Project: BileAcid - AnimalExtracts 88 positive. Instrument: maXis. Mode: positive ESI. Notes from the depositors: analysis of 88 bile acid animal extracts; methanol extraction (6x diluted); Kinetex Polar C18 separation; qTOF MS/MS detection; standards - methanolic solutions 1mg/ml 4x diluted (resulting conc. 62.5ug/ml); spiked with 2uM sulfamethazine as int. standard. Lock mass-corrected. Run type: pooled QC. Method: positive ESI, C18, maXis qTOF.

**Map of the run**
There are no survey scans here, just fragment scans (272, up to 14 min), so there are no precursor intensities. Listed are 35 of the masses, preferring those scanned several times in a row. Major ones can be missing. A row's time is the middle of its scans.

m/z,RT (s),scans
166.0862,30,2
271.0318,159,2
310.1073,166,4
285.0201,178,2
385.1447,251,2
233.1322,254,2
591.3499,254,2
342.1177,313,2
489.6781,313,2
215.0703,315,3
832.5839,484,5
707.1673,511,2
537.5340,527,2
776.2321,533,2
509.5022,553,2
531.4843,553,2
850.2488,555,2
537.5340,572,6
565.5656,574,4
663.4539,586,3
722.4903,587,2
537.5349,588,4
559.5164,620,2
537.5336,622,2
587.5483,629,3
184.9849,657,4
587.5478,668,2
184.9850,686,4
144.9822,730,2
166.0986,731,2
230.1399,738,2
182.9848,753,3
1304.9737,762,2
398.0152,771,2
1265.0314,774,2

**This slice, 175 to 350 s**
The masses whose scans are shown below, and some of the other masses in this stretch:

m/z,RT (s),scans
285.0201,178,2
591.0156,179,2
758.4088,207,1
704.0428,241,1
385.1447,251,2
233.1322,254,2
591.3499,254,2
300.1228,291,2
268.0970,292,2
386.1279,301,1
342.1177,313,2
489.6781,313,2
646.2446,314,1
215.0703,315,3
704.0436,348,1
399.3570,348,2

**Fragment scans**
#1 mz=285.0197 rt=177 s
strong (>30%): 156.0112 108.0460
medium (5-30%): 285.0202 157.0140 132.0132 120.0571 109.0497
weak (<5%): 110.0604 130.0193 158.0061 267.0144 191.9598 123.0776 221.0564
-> Ion formula C10H10ClN4O2S+; adduct and structure open.
Peaks: m/z 285.0202 precursor | m/z 156.0112 C6H6NO2S+

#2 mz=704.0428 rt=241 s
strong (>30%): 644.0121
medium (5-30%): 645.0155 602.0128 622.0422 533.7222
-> Level 4: C19H21ClF3N3O20 | [M+H]+.
Peaks: m/z 644.0121 C18H18ClF3NO19+ loss of CH4N2O

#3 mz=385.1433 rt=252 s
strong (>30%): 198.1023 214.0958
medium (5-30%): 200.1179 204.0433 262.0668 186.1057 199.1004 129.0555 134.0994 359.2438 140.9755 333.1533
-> C18H21N6O2S+; most likely C18H20N6O2S as [M+H]+. No structure assigned.
Chance of each structure for C18H20N6O2S [M+H]+: 0.23 Cc1cc(C)nc(Nc2ccc(S(=O)(=O)Nc3nc(C)cc(C)n3)cc2)n1 (in silico) | 0.77 none of these
Peaks: m/z 214.0958 C10H10N6+• | m/z 200.1179 C12H14N3+ | m/z 199.1004 C8H15N4S+ | m/z 186.1057 C8H16N3S+ | m/z 140.9755 C4HN2O2S+

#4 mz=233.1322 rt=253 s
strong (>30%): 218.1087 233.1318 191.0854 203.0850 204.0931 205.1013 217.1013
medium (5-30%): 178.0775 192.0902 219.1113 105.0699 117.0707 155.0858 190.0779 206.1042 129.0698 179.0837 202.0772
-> Ion formula C18H17+; adduct and structure open.
Peaks: m/z 233.1318 precursor | m/z 218.1087 C17H14+• | m/z 217.1013 C17H13+ loss of CH4 | m/z 205.1013 C16H13+ loss of C2H4 | m/z 204.0931 C16H12+• | m/z 203.0850 C16H11+ loss of C2H6 | m/z 191.0854 C15H11+ loss of C3H6 | m/z 190.0779 C15H10+• | m/z 178.0775 C14H10+• | m/z 155.0858 C12H11+ loss of C6H6 | m/z 129.0698 C10H9+ | m/z 117.0707 C9H9+ | m/z 105.0699 C8H9+

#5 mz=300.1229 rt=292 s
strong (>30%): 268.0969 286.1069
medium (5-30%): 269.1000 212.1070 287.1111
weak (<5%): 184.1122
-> C17H18NO4+; most likely C17H17NO4 as [M+H]+. No structure assigned.
Chance of each structure for C17H17NO4 [M+H]+: 0.20 COC(=O)c1cc2cc3c4c(c2oc1=O)CCCN4CCC3 (in silico) | 0.80 none of these
Peaks: m/z 286.1069 C16H16NO4+ loss of CH2 | m/z 268.0969 C16H14NO3+ loss of CH4O | m/z 212.1070 C14H14NO+ loss of C3H4O3

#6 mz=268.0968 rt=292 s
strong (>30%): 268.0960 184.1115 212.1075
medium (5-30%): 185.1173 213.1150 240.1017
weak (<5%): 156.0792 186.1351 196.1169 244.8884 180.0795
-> Ion formula C16H14NO3+; adduct and structure open.
Peaks: m/z 268.0960 precursor | m/z 240.1017 C15H14NO2+ loss of CO | m/z 212.1075 C14H14NO+ loss of C2O2 | m/z 184.1115 C13H14N+ loss of C3O3

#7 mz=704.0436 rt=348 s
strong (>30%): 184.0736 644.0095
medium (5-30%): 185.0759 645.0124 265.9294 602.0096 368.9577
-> Best formula C19H21ClF3N3O20 as [M+H]+; not identified further.
Peaks: m/z 644.0095 C18H18ClF3NO19+ loss of CH4N2O

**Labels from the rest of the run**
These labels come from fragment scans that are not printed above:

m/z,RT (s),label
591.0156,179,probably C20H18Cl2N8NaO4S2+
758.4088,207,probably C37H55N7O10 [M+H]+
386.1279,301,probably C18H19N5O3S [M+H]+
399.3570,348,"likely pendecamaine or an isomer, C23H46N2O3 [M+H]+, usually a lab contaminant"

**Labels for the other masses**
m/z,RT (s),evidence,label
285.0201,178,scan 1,C10H10ClN4O2S+
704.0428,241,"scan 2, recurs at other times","probably C19H21ClF3N3O20 [M+H]+ (perhaps background, or a peak's tail)"
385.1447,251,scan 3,probably C18H20N6O2S [M+H]+
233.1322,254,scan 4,C18H17+
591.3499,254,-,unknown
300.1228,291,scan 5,probably C17H17NO4 [M+H]+
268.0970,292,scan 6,C16H14NO3+
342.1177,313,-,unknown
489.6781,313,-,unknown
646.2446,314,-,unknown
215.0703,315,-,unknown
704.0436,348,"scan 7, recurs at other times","probably C19H21ClF3N3O20 [M+H]+ (perhaps background, or a peak's tail)"